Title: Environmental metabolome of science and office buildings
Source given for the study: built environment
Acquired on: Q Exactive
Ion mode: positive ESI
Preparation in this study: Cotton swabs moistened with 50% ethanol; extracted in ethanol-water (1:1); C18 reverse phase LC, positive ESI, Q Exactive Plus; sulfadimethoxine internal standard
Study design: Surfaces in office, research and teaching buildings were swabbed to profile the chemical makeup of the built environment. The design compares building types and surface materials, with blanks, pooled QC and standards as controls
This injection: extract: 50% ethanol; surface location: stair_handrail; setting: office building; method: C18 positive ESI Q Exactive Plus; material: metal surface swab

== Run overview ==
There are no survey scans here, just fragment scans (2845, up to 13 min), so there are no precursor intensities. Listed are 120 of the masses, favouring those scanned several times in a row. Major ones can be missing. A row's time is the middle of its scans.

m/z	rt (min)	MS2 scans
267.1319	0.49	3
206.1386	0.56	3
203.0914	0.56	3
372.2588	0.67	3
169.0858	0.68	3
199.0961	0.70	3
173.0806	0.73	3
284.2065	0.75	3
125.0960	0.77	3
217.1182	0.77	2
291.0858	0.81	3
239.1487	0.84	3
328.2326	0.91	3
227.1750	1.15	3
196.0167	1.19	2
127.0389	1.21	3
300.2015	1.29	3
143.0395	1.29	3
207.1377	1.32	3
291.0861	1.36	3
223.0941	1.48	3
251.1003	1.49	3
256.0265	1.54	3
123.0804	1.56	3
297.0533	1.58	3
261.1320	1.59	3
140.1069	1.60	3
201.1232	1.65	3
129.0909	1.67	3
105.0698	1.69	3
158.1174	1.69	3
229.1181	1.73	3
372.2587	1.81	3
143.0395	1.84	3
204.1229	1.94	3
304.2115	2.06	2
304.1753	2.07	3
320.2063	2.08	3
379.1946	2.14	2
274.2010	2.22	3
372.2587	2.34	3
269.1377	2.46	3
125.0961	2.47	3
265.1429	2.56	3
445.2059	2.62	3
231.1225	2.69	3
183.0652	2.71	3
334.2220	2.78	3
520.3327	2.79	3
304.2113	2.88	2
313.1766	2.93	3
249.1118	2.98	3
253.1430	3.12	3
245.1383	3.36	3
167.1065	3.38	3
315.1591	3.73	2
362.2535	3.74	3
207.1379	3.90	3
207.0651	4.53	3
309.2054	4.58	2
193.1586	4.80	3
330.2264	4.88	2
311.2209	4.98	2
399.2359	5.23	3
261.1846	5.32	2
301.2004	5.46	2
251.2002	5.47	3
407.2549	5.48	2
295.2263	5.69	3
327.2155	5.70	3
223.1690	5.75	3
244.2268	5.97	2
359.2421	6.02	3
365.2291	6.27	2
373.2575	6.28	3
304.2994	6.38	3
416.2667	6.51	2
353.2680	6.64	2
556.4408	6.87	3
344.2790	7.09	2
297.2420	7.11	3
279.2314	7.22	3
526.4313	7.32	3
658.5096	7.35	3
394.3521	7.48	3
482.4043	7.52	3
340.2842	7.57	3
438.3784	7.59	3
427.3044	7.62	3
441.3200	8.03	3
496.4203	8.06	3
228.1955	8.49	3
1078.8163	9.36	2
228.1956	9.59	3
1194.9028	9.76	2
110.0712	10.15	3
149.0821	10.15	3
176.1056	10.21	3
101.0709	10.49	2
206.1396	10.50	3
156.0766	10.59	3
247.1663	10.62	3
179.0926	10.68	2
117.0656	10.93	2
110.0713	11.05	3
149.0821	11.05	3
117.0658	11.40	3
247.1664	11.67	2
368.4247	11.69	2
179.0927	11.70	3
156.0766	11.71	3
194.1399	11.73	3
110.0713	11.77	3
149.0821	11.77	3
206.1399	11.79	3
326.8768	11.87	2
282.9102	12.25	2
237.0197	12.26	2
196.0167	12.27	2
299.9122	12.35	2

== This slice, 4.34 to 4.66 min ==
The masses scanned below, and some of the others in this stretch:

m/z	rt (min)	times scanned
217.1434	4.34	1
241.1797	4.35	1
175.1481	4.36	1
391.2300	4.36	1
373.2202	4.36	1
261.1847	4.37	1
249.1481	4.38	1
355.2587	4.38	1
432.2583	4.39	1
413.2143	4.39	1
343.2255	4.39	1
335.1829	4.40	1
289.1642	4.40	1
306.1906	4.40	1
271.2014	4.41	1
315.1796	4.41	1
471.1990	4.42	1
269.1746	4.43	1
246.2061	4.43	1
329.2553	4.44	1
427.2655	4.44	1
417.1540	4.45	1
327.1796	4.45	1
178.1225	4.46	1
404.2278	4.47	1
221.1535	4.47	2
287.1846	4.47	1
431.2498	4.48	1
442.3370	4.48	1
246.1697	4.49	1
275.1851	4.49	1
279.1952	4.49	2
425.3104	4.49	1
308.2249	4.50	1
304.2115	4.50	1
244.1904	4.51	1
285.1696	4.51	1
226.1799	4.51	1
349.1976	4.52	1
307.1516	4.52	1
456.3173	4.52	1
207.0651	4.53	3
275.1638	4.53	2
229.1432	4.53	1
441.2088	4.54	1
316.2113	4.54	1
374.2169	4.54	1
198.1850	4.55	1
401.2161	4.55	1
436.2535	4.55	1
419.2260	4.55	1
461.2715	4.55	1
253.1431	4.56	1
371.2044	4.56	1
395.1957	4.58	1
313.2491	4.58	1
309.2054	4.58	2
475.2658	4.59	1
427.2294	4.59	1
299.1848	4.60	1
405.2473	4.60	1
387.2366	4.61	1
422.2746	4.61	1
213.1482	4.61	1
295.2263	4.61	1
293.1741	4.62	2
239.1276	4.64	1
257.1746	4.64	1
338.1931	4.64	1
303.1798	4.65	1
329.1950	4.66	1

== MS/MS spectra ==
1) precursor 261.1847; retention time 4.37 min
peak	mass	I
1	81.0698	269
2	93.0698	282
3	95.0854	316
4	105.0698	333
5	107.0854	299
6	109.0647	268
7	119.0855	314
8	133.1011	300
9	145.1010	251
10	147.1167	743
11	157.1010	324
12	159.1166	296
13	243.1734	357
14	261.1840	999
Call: Composition C17H25O2+; not identified further. Estimated probability 0.99.
Peak assignments:
  81.0698 = C6H9+
  93.0698 = C7H9+
  95.0854 = C7H11+
  105.0698 = C8H9+
  107.0854 = C8H11+
  109.0647 = C7H9O+
  119.0855 = C9H11+
  133.1011 = C10H13+
  145.1010 = C11H13+
  147.1167 = C11H15+
  157.1010 = C12H13+
  159.1166 = C12H15+
  243.1734 = C17H23O+ (H2O lost)
  261.1840 = C17H25O2+ (precursor)

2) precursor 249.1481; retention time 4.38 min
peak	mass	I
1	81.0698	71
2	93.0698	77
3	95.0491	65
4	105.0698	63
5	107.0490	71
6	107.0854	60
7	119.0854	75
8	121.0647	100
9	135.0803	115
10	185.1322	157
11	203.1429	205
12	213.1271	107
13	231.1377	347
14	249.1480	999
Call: Composition C15H21O3+; not identified further. Estimated probability 1.00. Likely class: Prenol lipids.
Peak assignments:
  81.0698 = C6H9+
  93.0698 = C7H9+
  95.0491 = C6H7O+
  105.0698 = C8H9+
  107.0490 = C7H7O+
  107.0854 = C8H11+
  119.0854 = C9H11+
  121.0647 = C8H9O+
  135.0803 = C9H11O+
  185.1322 = C14H17+ (CH2O2 + H2O lost)
  203.1429 = C14H19O+ (CH2O2 lost)
  213.1271 = C15H17O+ (2 H2O lost)
  231.1377 = C15H19O2+ (H2O lost)
  249.1480 = C15H21O3+ (precursor)

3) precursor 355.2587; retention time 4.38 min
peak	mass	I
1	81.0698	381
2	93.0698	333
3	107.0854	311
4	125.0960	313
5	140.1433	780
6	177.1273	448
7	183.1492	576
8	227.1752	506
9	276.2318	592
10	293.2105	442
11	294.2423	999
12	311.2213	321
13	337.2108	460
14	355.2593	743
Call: Level 4: C19H34N2O4 | [M+H]+.
Peak assignments:
  81.0698 = C6H9+
  93.0698 = C7H9+
  107.0854 = C8H11+
  125.0960 = C8H13O+
  140.1433 = C9H18N+
  177.1273 = C12H17O+
  183.1492 = C10H19N2O+
  227.1752 = C12H23N2O2+
  276.2318 = C18H30NO+ (CH5NO3 lost)
  293.2105 = C18H29O3+ (CH6N2O lost)
  294.2423 = C18H32NO2+ (CH3NO2 lost)
  311.2213 = C18H31O4+ (CH4N2 lost)
  355.2593 = C19H35N2O4+ (precursor)

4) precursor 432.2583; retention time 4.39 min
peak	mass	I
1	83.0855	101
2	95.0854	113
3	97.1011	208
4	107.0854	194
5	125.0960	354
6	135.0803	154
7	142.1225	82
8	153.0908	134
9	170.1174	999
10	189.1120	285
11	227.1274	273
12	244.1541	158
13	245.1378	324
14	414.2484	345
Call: Composition C21H38NO8+; not identified further. Estimated probability 0.93.
Peak assignments:
  83.0855 = C6H11+
  95.0854 = C7H11+
  97.1011 = C7H13+
  107.0854 = C8H11+
  125.0960 = C8H13O+
  135.0803 = C9H11O+
  142.1225 = C8H16NO+
  153.0908 = C9H13O2+
  170.1174 = C9H16NO2+
  189.1120 = C9H17O4+
  227.1274 = C12H19O4+
  244.1541 = C12H22NO4+
  245.1378 = C12H21O5+
  414.2484 = C21H36NO7+ (H2O lost)

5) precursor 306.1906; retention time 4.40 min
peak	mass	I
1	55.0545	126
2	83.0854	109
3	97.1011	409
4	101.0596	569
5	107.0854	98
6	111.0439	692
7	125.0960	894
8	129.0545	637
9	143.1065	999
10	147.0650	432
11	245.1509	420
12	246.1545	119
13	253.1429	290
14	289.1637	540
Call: Composition C14H28NO6+; not identified further. Estimated probability 1.00.
Peak assignments:
  55.0545 = C4H7+
  83.0854 = C6H11+
  97.1011 = C7H13+
  101.0596 = C5H9O2+
  107.0854 = C8H11+
  111.0439 = C6H7O2+
  125.0960 = C8H13O+
  129.0545 = C6H9O3+
  143.1065 = C8H15O2+
  147.0650 = C6H11O4+
  253.1429 = C14H21O4+ (2 H2O + NH3 lost)
  289.1637 = C14H25O6+ (NH3 lost)

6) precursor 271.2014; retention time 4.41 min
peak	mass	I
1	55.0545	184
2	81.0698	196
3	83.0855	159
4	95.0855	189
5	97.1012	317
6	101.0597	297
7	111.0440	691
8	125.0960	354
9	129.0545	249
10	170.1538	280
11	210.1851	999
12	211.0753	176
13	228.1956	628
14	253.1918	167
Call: Ion C14H27N2O3+, likely [M+H]+ of C14H26N2O3; structure open. Estimated probability 0.84.
Peak assignments:
  55.0545 = C4H7+
  81.0698 = C6H9+
  83.0855 = C6H11+
  95.0855 = C7H11+
  97.1012 = C7H13+
  101.0597 = C5H9O2+
  111.0440 = C6H7O2+
  125.0960 = C8H13O+
  129.0545 = C6H9O3+
  170.1538 = C10H20NO+
  210.1851 = C13H24NO+ (CH3NO2 lost)
  228.1956 = C13H26NO2+ (HNCO lost)

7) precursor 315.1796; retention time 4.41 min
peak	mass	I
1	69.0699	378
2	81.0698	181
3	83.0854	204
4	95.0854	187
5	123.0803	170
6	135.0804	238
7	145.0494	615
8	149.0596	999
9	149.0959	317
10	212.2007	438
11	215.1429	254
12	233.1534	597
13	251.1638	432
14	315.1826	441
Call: Ion formula probably C16H27O6+. Estimated probability 0.76.
Peak assignments:
  69.0699 = C5H9+
  81.0698 = C6H9+
  83.0854 = C6H11+
  95.0854 = C7H11+
  123.0803 = C8H11O+
  135.0804 = C9H11O+
  145.0494 = C6H9O4+
  149.0596 = C9H9O2+
  149.0959 = C10H13O+
  215.1429 = C15H19O+
  233.1534 = C15H21O2+
  251.1638 = C15H23O3+ (CH2O2 + H2O lost)
  315.1826 = C16H27O6+ (precursor)

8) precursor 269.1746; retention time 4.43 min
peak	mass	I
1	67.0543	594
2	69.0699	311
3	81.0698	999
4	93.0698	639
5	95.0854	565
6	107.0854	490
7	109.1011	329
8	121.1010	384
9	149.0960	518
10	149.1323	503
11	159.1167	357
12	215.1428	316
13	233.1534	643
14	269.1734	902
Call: Composition C15H25O4+; not identified further. Estimated probability 1.00.
Peak assignments:
  67.0543 = C5H7+
  69.0699 = C5H9+
  81.0698 = C6H9+
  93.0698 = C7H9+
  95.0854 = C7H11+
  107.0854 = C8H11+
  109.1011 = C8H13+
  121.1010 = C9H13+
  149.0960 = C10H13O+
  149.1323 = C11H17+
  159.1167 = C12H15+
  215.1428 = C15H19O+ (3 H2O lost)
  233.1534 = C15H21O2+ (2 H2O lost)
  269.1734 = C15H25O4+ (precursor)

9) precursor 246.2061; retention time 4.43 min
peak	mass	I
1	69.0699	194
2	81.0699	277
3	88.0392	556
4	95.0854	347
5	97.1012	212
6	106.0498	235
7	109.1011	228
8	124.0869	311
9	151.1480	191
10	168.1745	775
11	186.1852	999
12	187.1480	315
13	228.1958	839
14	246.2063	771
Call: Ion C13H28NO3+, likely [M+H]+ of C13H27NO3; structure open. Estimated probability 0.96.
Peak assignments:
  69.0699 = C5H9+
  81.0699 = C6H9+
  88.0392 = C3H6NO2+
  95.0854 = C7H11+
  97.1012 = C7H13+
  106.0498 = C3H8NO3+
  109.1011 = C8H13+
  151.1480 = C11H19+
  168.1745 = C11H22N+ (C2H6O3 lost)
  186.1852 = C11H24NO+ (C2H4O2 lost)
  228.1958 = C13H26NO2+ (H2O lost)
  246.2063 = C13H28NO3+ (precursor)

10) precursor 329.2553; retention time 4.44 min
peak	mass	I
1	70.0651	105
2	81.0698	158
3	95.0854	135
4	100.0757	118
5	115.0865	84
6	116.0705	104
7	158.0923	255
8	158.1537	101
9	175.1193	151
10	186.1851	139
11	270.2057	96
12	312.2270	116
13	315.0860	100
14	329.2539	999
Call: Ion formula probably C16H33N4O3+. Estimated probability 0.58. Likely class: Carboxylic acids and derivatives.
Possible structures for C16H32N4O3 [M+H]+ (probability):
  C10:0 N-Acyl Arginine, CCCCCCCCCC(=O)NC(CCCNC(=N)N)C(=O)O (in silico) 0.11
  other 0.89
Peak assignments:
  70.0651 = C4H8N+
  81.0698 = C6H9+
  95.0854 = C7H11+
  100.0757 = C5H10NO+
  115.0865 = C5H11N2O+
  116.0705 = C5H10NO2+
  158.0923 = C6H12N3O2+
  158.1537 = C9H20NO+
  175.1193 = C6H15N4O2+
  186.1851 = C11H24NO+
  270.2057 = C15H28NO3+ (CH5N3 lost)
  312.2270 = C16H30N3O3+ (NH3 lost)
  329.2539 = C16H33N4O3+ (precursor)

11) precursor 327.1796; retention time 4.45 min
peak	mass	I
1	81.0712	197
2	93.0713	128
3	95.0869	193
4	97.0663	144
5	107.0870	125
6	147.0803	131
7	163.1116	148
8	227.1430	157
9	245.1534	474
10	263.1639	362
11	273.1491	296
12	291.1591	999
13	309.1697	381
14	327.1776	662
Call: Precursor loses H2O to 309.1697, 2 H2O to 291.1591, 3 H2O to 273.1491, CH2O2 + H2O to 263.1639. Ranked ion formulas (unconfirmed): C17H27O6+ 0.87. Top candidate: [M+H]+ of C17H26O6. Assuming C17H27O6+: fragment formulas: 309.1697 C17H25O5+, 291.1591 C17H23O4+, 273.1491 C17H21O3+, 263.1639 C16H23O3+, 245.1534 C16H21O2+, 227.1430 C16H19O+, 163.1116 C11H15O+, 147.0803 C10H11O+.

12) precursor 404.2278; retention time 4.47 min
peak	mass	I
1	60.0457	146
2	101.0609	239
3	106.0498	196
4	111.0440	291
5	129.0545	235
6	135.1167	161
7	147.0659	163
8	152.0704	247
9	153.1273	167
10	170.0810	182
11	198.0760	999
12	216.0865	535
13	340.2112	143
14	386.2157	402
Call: Ion C19H34NO8+, likely [M+H]+ of C19H33NO8; structure open. Estimated probability 0.97.
Peak assignments:
  106.0498 = C3H8NO3+
  111.0440 = C6H7O2+
  129.0545 = C6H9O3+
  135.1167 = C10H15+
  147.0659 = C6H11O4+
  152.0704 = C8H10NO2+
  153.1273 = C10H17O+
  170.0810 = C8H12NO3+
  198.0760 = C9H12NO4+
  216.0865 = C9H14NO5+
  340.2112 = C18H30NO5+ (CH2O2 + H2O lost)
  386.2157 = C19H32NO7+ (H2O lost)

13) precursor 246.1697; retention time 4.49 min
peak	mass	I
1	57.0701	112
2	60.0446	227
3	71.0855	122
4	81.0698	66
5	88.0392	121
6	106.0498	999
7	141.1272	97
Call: Composition C12H24NO4+; not identified further. Estimated probability 1.00. Likely class: Carboxylic acids and derivatives.
Peak assignments:
  57.0701 = C4H9+
  60.0446 = C2H6NO+
  71.0855 = C5H11+
  81.0698 = C6H9+
  88.0392 = C3H6NO2+
  106.0498 = C3H8NO3+
  141.1272 = C9H17O+

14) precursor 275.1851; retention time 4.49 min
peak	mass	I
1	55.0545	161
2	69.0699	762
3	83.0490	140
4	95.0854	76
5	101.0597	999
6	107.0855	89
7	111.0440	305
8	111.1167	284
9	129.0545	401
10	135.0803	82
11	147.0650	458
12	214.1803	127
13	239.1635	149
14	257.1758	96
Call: Ion C14H27O5+, likely [M+H]+ of C14H26O5; structure open. Estimated probability 0.98.
Peak assignments:
  55.0545 = C4H7+
  69.0699 = C5H9+
  83.0490 = C5H7O+
  95.0854 = C7H11+
  101.0597 = C5H9O2+
  107.0855 = C8H11+
  111.0440 = C6H7O2+
  111.1167 = C8H15+
  129.0545 = C6H9O3+
  135.0803 = C9H11O+
  147.0650 = C6H11O4+
  239.1635 = C14H23O3+ (2 H2O lost)

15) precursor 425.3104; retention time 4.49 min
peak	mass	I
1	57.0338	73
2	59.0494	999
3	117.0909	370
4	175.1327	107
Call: [M+H]+, C21H44O8, CC(COC(C)COC(C)CO)OCC(C)OCC(C)OCC(C)OCC(C)O, PPG (7) [level 2]. Belongs to Organic oxygen compounds > Organooxygen compounds.
Peak assignments:
  57.0338 = C3H5O+
  59.0494 = C3H7O+
  117.0909 = C6H13O2+
  175.1327 = C9H19O3+

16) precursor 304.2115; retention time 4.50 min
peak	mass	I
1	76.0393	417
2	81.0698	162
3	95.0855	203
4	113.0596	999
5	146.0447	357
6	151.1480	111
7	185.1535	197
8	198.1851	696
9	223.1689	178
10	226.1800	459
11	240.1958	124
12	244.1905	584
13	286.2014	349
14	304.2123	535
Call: Ion C15H30NO5+, likely [M+H]+ of C15H29NO5; structure open. Estimated probability 0.99.
Peak assignments:
  76.0393 = C2H6NO2+
  81.0698 = C6H9+
  95.0855 = C7H11+
  113.0596 = C6H9O2+
  146.0447 = C5H8NO4+
  151.1480 = C11H19+
  185.1535 = C11H21O2+
  198.1851 = C12H24NO+
  223.1689 = C14H23O2+
  226.1800 = C13H24NO2+ (C2H6O3 lost)
  240.1958 = C14H26NO2+ (CH2O2 + H2O lost)
  244.1905 = C13H26NO3+ (C2H4O2 lost)
  286.2014 = C15H28NO4+ (H2O lost)
  304.2123 = C15H30NO5+ (precursor)

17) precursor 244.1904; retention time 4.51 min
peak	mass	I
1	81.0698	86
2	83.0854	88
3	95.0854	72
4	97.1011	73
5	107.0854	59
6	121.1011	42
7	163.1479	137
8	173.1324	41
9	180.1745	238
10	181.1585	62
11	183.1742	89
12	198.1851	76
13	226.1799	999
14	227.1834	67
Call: Composition C13H26NO3+; not identified further. Estimated probability 1.00. Likely class: Fatty Acyls.
Peak assignments:
  81.0698 = C6H9+
  83.0854 = C6H11+
  95.0854 = C7H11+
  97.1011 = C7H13+
  107.0854 = C8H11+
  121.1011 = C9H13+
  163.1479 = C12H19+
  173.1324 = C13H17+
  180.1745 = C12H22N+ (CH2O2 + H2O lost)
  181.1585 = C12H21O+ (CH5NO2 lost)
  183.1742 = C12H23O+ (CH3NO2 lost)
  198.1851 = C12H24NO+ (CH2O2 lost)
  226.1799 = C13H24NO2+ (H2O lost)

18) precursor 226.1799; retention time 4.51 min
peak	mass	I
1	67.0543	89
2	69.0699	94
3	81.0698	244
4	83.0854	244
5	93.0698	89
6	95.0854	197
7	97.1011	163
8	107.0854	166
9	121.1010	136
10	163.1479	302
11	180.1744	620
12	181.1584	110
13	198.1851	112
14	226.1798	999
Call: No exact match. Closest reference: FA 13:1;O2 ([M+H-H2O]+ 227.1642), shifted by -0.9840 (+HN -O). Ion formula C13H24NO2+. Reads as O replaced by NH (such as acid to amide). Treat the relationship as a lead only.
Peak assignments:
  67.0543 = C5H7+
  69.0699 = C5H9+
  81.0698 = C6H9+
  83.0854 = C6H11+
  93.0698 = C7H9+
  95.0854 = C7H11+
  97.1011 = C7H13+
  107.0854 = C8H11+
  121.1010 = C9H13+
  163.1479 = C12H19+ (CH5NO2 lost)
  180.1744 = C12H22N+ (CH2O2 lost)
  181.1584 = C12H21O+ (CH3NO lost)
  226.1798 = C13H24NO2+ (precursor)

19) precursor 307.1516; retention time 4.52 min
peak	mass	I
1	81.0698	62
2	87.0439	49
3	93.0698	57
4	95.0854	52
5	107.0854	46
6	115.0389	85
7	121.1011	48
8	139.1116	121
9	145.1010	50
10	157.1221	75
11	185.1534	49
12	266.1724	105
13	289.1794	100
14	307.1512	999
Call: Ion formula probably C15H24NaO5+. Another ion of the same compound would help confirm this. Estimated probability 0.80.
Peak assignments:
  81.0698 = C6H9+
  87.0439 = C4H7O2+
  93.0698 = C7H9+
  95.0854 = C7H11+
  107.0854 = C8H11+
  115.0389 = C5H7O3+
  121.1011 = C9H13+
  139.1116 = C9H15O+
  145.1010 = C11H13+
  157.1221 = C9H17O2+
  185.1534 = C11H21O2+
  307.1512 = C15H24NaO5+ (precursor)

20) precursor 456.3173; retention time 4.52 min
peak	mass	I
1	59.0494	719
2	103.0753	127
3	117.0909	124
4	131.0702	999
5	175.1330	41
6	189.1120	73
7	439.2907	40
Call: Ion C21H46NO9+, likely [M+NH4]+ of C21H42O9; structure open. Estimated probability 0.96.
Possible structures for C21H42O9 [M+NH4]+ (probability):
  CC(O)COC(C)COC(C)COC(C)COC(C)COC(C)COC(C)C(=O)O (in silico) 0.15
  CC(O)COC(C)COC(C)COC(C)COC(C)COC(C)COCCC(=O)O 0.05
  other 0.80
Peak assignments:
  59.0494 = C3H7O+
  103.0753 = C5H11O2+
  117.0909 = C6H13O2+
  131.0702 = C6H11O3+
  175.1330 = C9H19O3+
  189.1120 = C9H17O4+
  439.2907 = C21H43O9+ (NH3 lost)

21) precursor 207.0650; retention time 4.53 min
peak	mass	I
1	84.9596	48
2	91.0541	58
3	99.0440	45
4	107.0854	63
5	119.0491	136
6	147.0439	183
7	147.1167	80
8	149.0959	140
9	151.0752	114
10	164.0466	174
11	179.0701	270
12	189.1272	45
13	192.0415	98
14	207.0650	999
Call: Composition C11H11O4+; not identified further. Estimated probability 1.00.
Peak assignments:
  91.0541 = C7H7+
  99.0440 = C5H7O2+
  107.0854 = C8H11+ (C3O4 lost)
  119.0491 = C8H7O+ (C3H4O3 lost)
  147.0439 = C9H7O2+ (C2H4O2 lost)
  151.0752 = C9H11O2+ (C2O2 lost)
  164.0466 = C9H8O3+•
  179.0701 = C10H11O3+ (CO lost)
  192.0415 = C10H8O4+•
  207.0650 = C11H11O4+ (precursor)

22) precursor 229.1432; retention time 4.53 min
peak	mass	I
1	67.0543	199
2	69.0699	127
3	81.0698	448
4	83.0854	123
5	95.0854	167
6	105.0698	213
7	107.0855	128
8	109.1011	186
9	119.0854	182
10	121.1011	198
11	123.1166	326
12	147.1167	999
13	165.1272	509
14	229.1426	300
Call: Lipid FA 12:2;O2 (C12H20O4, [M+H]+), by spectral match. Belongs to fatty acid.
Peak assignments:
  67.0543 = C5H7+
  69.0699 = C5H9+
  81.0698 = C6H9+
  83.0854 = C6H11+
  95.0854 = C7H11+
  105.0698 = C8H9+
  107.0855 = C8H11+
  109.1011 = C8H13+
  119.0854 = C9H11+
  121.1011 = C9H13+
  123.1166 = C9H15+
  147.1167 = C11H15+
  165.1272 = C11H17O+ (CH2O2 + H2O lost)
  229.1426 = C12H21O4+ (precursor)

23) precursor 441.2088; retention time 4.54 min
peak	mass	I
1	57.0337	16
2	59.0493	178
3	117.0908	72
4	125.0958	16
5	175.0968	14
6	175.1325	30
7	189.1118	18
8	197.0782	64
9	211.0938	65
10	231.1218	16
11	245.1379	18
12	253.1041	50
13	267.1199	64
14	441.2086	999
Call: Ion C20H34NaO9+, likely [M+Na]+ of C20H34O9; structure open. Estimated probability 0.95.
Peak assignments:
  57.0337 = C3H5O+
  59.0493 = C3H7O+
  117.0908 = C6H13O2+
  125.0958 = C8H13O+
  175.0968 = C8H15O4+
  175.1325 = C9H19O3+
  189.1118 = C9H17O4+
  197.0782 = C8H14NaO4+
  211.0938 = C9H16NaO4+
  231.1218 = C11H19O5+
  245.1379 = C12H21O5+
  253.1041 = C11H18NaO5+
  267.1199 = C12H20NaO5+
  441.2086 = C20H34NaO9+ (precursor)

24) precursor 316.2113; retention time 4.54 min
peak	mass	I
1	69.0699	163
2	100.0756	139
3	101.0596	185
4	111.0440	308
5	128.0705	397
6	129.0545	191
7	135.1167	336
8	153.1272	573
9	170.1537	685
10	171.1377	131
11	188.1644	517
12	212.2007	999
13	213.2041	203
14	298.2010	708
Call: Ion C16H30NO5+, likely [M+H]+ of C16H29NO5; structure open. Estimated probability 0.77.
Peak assignments:
  69.0699 = C5H9+
  100.0756 = C5H10NO+
  101.0596 = C5H9O2+
  111.0440 = C6H7O2+
  128.0705 = C6H10NO2+
  129.0545 = C6H9O3+
  135.1167 = C10H15+
  153.1272 = C10H17O+
  170.1537 = C10H20NO+
  171.1377 = C10H19O2+
  188.1644 = C10H22NO2+
  212.2007 = C13H26NO+
  298.2010 = C16H28NO4+ (H2O lost)

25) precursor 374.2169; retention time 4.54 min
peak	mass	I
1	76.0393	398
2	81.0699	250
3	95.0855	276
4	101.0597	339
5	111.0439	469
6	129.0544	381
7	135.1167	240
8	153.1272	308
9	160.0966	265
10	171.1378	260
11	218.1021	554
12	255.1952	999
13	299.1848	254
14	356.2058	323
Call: Ion C18H32NO7+, likely [M+H]+ of C18H31NO7; structure open. Estimated probability 0.95.
Peak assignments:
  76.0393 = C2H6NO2+
  81.0699 = C6H9+
  95.0855 = C7H11+
  101.0597 = C5H9O2+
  111.0439 = C6H7O2+
  129.0544 = C6H9O3+
  135.1167 = C10H15+
  153.1272 = C10H17O+
  160.0966 = C7H14NO3+
  171.1378 = C10H19O2+
  218.1021 = C9H16NO5+
  255.1952 = C15H27O3+
  299.1848 = C16H27O5+ (C2H5NO2 lost)
  356.2058 = C18H30NO6+ (H2O lost)

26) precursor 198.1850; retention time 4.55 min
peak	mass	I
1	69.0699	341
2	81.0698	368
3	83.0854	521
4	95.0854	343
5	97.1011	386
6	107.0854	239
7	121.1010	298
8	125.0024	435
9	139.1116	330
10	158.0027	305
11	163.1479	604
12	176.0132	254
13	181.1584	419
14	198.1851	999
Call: Composition C12H24NO+; not identified further. Estimated probability 1.00.
Peak assignments:
  69.0699 = C5H9+
  81.0698 = C6H9+
  83.0854 = C6H11+
  95.0854 = C7H11+
  97.1011 = C7H13+
  107.0854 = C8H11+
  121.1010 = C9H13+
  139.1116 = C9H15O+ (C3H9N lost)
  163.1479 = C12H19+ (H2O + NH3 lost)
  181.1584 = C12H21O+ (NH3 lost)
  198.1851 = C12H24NO+ (precursor)

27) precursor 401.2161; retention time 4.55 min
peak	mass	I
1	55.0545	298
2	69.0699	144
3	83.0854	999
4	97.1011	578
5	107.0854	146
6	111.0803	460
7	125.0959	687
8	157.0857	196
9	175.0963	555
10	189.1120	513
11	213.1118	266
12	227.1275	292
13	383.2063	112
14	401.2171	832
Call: Ion formula probably C20H33O8+. Estimated probability 0.70.
Peak assignments:
  55.0545 = C4H7+
  69.0699 = C5H9+
  83.0854 = C6H11+
  97.1011 = C7H13+
  107.0854 = C8H11+
  111.0803 = C7H11O+
  125.0959 = C8H13O+
  157.0857 = C8H13O3+
  175.0963 = C8H15O4+
  189.1120 = C9H17O4+
  213.1118 = C11H17O4+
  227.1275 = C12H19O4+
  383.2063 = C20H31O7+ (H2O lost)
  401.2171 = C20H33O8+ (precursor)

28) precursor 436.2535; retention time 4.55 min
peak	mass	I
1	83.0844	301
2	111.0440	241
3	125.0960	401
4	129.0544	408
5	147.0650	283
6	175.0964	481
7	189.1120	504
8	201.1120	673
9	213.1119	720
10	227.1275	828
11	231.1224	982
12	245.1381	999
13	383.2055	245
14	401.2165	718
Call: Comes out with scan 23, and the two masses fit one molecule, C20H34O9, as [M+Na]+ there and [M+NH4]+ here. So this ion is probably C20H38NO9+.
Peak assignments:
  111.0440 = C6H7O2+
  125.0960 = C8H13O+
  129.0544 = C6H9O3+
  147.0650 = C6H11O4+
  175.0964 = C8H15O4+
  189.1120 = C9H17O4+
  201.1120 = C10H17O4+
  213.1119 = C11H17O4+
  227.1275 = C12H19O4+
  231.1224 = C11H19O5+
  245.1381 = C12H21O5+
  383.2055 = C20H31O7+ (2 H2O + NH3 lost)
  401.2165 = C20H33O8+ (H2O + NH3 lost)

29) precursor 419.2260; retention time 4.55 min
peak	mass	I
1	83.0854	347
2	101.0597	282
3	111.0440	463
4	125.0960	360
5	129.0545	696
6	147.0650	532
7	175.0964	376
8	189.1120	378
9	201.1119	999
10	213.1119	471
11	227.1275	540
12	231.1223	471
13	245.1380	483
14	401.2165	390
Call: Comes out with scan 23, and together they fit one molecule, C20H34O9, as [M+Na]+ there and [M+H]+ here. Tentatively (AA-BD)2 linear, O=C(O)CCCCC(=O)OCCCCOC(=O)CCCCC(=O)OCCCCO or a related isomer (C20H34O9, [M+H]+). Estimated probability 0.55.
Possible structures for C20H34O9 [M+H]+ (probability):
  (AA-BD)2 linear, O=C(O)CCCCC(=O)OCCCCOC(=O)CCCCC(=O)OCCCCO 0.30
  other 0.70
Peak assignments:
  83.0854 = C6H11+
  101.0597 = C5H9O2+
  111.0440 = C6H7O2+
  125.0960 = C8H13O+
  129.0545 = C6H9O3+
  147.0650 = C6H11O4+
  175.0964 = C8H15O4+
  189.1120 = C9H17O4+
  201.1119 = C10H17O4+
  213.1119 = C11H17O4+
  227.1275 = C12H19O4+
  231.1223 = C11H19O5+
  245.1380 = C12H21O5+
  401.2165 = C20H33O8+ (H2O lost)

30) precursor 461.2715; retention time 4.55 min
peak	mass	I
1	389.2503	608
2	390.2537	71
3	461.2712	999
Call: Elutes with scan 20, and the two masses fit one molecule, C21H42O9, as [M+NH4]+ there and [M+Na]+ here. So this ion is probably C21H42NaO9+.
Possible structures for C21H42O9 [M+Na]+ (probability):
  CC(O)COC(C)COC(C)COC(C)COC(C)COC(C)COC(C)C(=O)O (in silico) 0.07
  CC(O)COC(C)COC(C)COC(C)COC(C)COC(C)COCCC(=O)O 0.05
  CC(=O)COC(C)COC(CO)COC(C)COC(C)COC(C)COC(C)CO (in silico) 0.04
  other 0.84
Peak assignments:
  389.2503 = C18H38NaO7+ (C3H4O2 lost)
  461.2712 = C21H42NaO9+ (precursor)

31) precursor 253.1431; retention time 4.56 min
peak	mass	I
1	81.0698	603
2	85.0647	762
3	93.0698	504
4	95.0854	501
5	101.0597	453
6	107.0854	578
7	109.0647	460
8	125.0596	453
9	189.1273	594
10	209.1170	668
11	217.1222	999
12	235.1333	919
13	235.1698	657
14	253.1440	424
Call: Composition C14H21O4+; not identified further. Estimated probability 0.99.
Peak assignments:
  81.0698 = C6H9+
  85.0647 = C5H9O+
  93.0698 = C7H9+
  95.0854 = C7H11+
  101.0597 = C5H9O2+
  107.0854 = C8H11+
  109.0647 = C7H9O+
  125.0596 = C7H9O2+
  189.1273 = C13H17O+ (CH2O2 + H2O lost)
  209.1170 = C12H17O3+ (C2H4O lost)
  217.1222 = C14H17O2+ (2 H2O lost)
  235.1333 = C14H19O3+ (H2O lost)
  253.1440 = C14H21O4+ (precursor)

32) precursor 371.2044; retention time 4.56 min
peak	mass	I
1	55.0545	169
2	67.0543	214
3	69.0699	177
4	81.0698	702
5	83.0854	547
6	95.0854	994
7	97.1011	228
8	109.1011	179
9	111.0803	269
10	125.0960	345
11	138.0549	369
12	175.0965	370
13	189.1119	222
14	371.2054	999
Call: By mass alone: 138.0549 C7H8NO2+, 125.0960 C8H13O+, 111.0803 C7H11O+, 109.1011 C8H13+, 97.1011 C7H13+, 95.0854 C7H11+, 83.0854 C6H11+, 81.0698 C6H9+, 69.0699 C5H9+, 67.0543 C5H7+, 55.0545 C4H7+.

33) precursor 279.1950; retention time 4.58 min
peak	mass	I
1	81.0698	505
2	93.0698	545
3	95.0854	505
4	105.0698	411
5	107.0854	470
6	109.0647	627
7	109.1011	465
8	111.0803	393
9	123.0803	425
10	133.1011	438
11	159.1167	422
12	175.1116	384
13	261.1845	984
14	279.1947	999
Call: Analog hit: 8-[3-oxo-2-[(E)-pent-2-enyl]cyclopenten-1-yl]octanoic acid | CCC=CCC1=C(CCCCCCCC(=O)O)CCC1=O | [M+H]+ | delta -14.0157 | -CH2. Ion C17H27O3+, neutral C17H26O3. The link is tentative.
Peak assignments:
  81.0698 = C6H9+
  93.0698 = C7H9+
  95.0854 = C7H11+
  105.0698 = C8H9+
  107.0854 = C8H11+
  109.0647 = C7H9O+
  109.1011 = C8H13+
  123.0803 = C8H11O+
  133.1011 = C10H13+
  159.1167 = C12H15+
  261.1845 = C17H25O2+ (H2O lost)
  279.1947 = C17H27O3+ (precursor)

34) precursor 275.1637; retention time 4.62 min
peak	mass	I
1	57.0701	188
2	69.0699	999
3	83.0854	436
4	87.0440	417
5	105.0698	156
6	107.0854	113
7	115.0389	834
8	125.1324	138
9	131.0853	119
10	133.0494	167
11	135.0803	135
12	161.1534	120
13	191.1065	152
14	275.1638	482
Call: Composition C17H23O3+; not identified further. Estimated probability 0.98.
Peak assignments:
  57.0701 = C4H9+
  69.0699 = C5H9+
  83.0854 = C6H11+
  87.0440 = C4H7O2+
  105.0698 = C8H9+
  107.0854 = C8H11+
  115.0389 = C5H7O3+
  125.1324 = C9H17+
  131.0853 = C10H11+
  135.0803 = C9H11O+
  191.1065 = C12H15O2+ (C5H8O lost)
  275.1638 = C17H23O3+ (precursor)

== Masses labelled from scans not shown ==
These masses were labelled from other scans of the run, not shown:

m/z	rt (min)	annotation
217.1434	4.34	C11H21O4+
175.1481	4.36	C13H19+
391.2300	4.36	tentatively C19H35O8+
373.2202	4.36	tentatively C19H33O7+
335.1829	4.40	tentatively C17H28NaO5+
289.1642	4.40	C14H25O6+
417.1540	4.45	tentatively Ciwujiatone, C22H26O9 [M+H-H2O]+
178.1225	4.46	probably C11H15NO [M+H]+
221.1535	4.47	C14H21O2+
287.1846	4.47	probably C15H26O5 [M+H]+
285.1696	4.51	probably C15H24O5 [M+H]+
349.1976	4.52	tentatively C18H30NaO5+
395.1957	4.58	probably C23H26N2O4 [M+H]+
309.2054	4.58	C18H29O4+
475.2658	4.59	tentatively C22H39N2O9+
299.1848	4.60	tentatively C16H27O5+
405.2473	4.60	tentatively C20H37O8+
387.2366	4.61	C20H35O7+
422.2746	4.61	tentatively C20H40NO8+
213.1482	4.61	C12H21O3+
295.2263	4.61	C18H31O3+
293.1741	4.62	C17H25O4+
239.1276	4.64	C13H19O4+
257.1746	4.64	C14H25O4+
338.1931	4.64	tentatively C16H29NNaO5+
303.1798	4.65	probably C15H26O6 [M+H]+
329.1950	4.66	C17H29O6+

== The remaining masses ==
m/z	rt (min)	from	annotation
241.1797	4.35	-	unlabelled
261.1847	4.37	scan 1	C17H25O2+
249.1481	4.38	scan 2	C15H21O3+
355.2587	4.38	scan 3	probably C19H34N2O4 [M+H]+
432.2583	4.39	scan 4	C21H38NO8+
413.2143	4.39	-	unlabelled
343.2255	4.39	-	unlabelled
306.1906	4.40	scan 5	C14H28NO6+
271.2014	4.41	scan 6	probably C14H26N2O3 [M+H]+
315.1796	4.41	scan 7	tentatively C16H27O6+
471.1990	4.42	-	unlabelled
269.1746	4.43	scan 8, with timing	probably [M+H-H2O]+ of the molecule that gives 287.1846 (C15H26O5)
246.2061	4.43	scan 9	probably C13H27NO3 [M+H]+
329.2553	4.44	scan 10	tentatively C16H33N4O3+
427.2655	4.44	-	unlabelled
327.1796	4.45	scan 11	unlabelled
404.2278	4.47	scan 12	probably C19H33NO8 [M+H]+
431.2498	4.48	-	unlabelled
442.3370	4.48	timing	probably [M+NH4]+ of the molecule that gives 425.3104 (putatively PPG (7)), usually a lab contaminant
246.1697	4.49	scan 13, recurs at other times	C12H24NO4+ (perhaps background, or a peak's tail)
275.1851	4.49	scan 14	probably C14H26O5 [M+H]+
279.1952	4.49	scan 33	probably C17H26O3 [M+H]+
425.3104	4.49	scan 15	putatively PPG (7), C21H44O8 [M+H]+, usually a lab contaminant
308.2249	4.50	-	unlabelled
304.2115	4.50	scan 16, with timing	probably [M+NH4]+ of the molecule that gives 287.1846 (C15H26O5)
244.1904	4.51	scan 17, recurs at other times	C13H26NO3+ (perhaps background, or a peak's tail)
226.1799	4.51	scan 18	C13H24NO2+
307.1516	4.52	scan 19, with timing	probably [M+Na]+ of the molecule that gives 285.1696 (C15H24O5)
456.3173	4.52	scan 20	probably C21H42O9 [M+NH4]+
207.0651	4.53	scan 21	C11H11O4+
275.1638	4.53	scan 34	C17H23O3+
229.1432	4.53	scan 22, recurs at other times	putatively FA 12:2;O2, C12H20O4 [M+H]+ (perhaps background, or a peak's tail)
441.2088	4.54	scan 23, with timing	probably [M+Na]+ of the molecule that gives 419.2260 (tentatively (AA-BD)2 linear or an isomer), usually a lab contaminant
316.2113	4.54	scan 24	probably C16H29NO5 [M+H]+
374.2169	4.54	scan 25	probably C18H31NO7 [M+H]+
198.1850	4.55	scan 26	C12H24NO+
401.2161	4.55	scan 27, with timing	probably [M+H-H2O]+ of the molecule that gives 419.2260 (tentatively (AA-BD)2 linear or an isomer), usually a lab contaminant
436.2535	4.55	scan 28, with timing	probably [M+NH4]+ of the molecule that gives 419.2260 (tentatively (AA-BD)2 linear or an isomer), usually a lab contaminant
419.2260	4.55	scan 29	tentatively (AA-BD)2 linear or an isomer, C20H34O9 [M+H]+, usually a lab contaminant
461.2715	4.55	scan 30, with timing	probably [M+Na]+ of the molecule that gives 456.3173 (C21H42O9)
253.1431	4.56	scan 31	C14H21O4+
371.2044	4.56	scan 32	unlabelled
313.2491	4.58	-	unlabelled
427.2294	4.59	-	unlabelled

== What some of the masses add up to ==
- At 4.47 min, 3 masses probably come from one molecule, C15H26O5: 287.1846 [M+H]+, 304.2115 [M+NH4]+ and 269.1746 [M+H-H2O]+.
- At 4.49 min, 2 masses probably come from one molecule, putatively PPG (7) (C21H44O8), usually a lab contaminant: 425.3104 [M+H]+ and 442.3370 [M+NH4]+.
- At 4.51 min, 2 masses probably come from one molecule, C15H24O5: 285.1696 [M+H]+ and 307.1516 [M+Na]+.
- At 4.52 min, 2 masses probably come from one molecule, C21H42O9: 456.3173 [M+NH4]+ and 461.2715 [M+Na]+.
- At 4.55 min, 4 masses probably come from one molecule, tentatively (AA-BD)2 linear or an isomer (C20H34O9), usually a lab contaminant: 419.2260 [M+H]+, 441.2088 [M+Na]+, 436.2535 [M+NH4]+ and 401.2161 [M+H-H2O]+.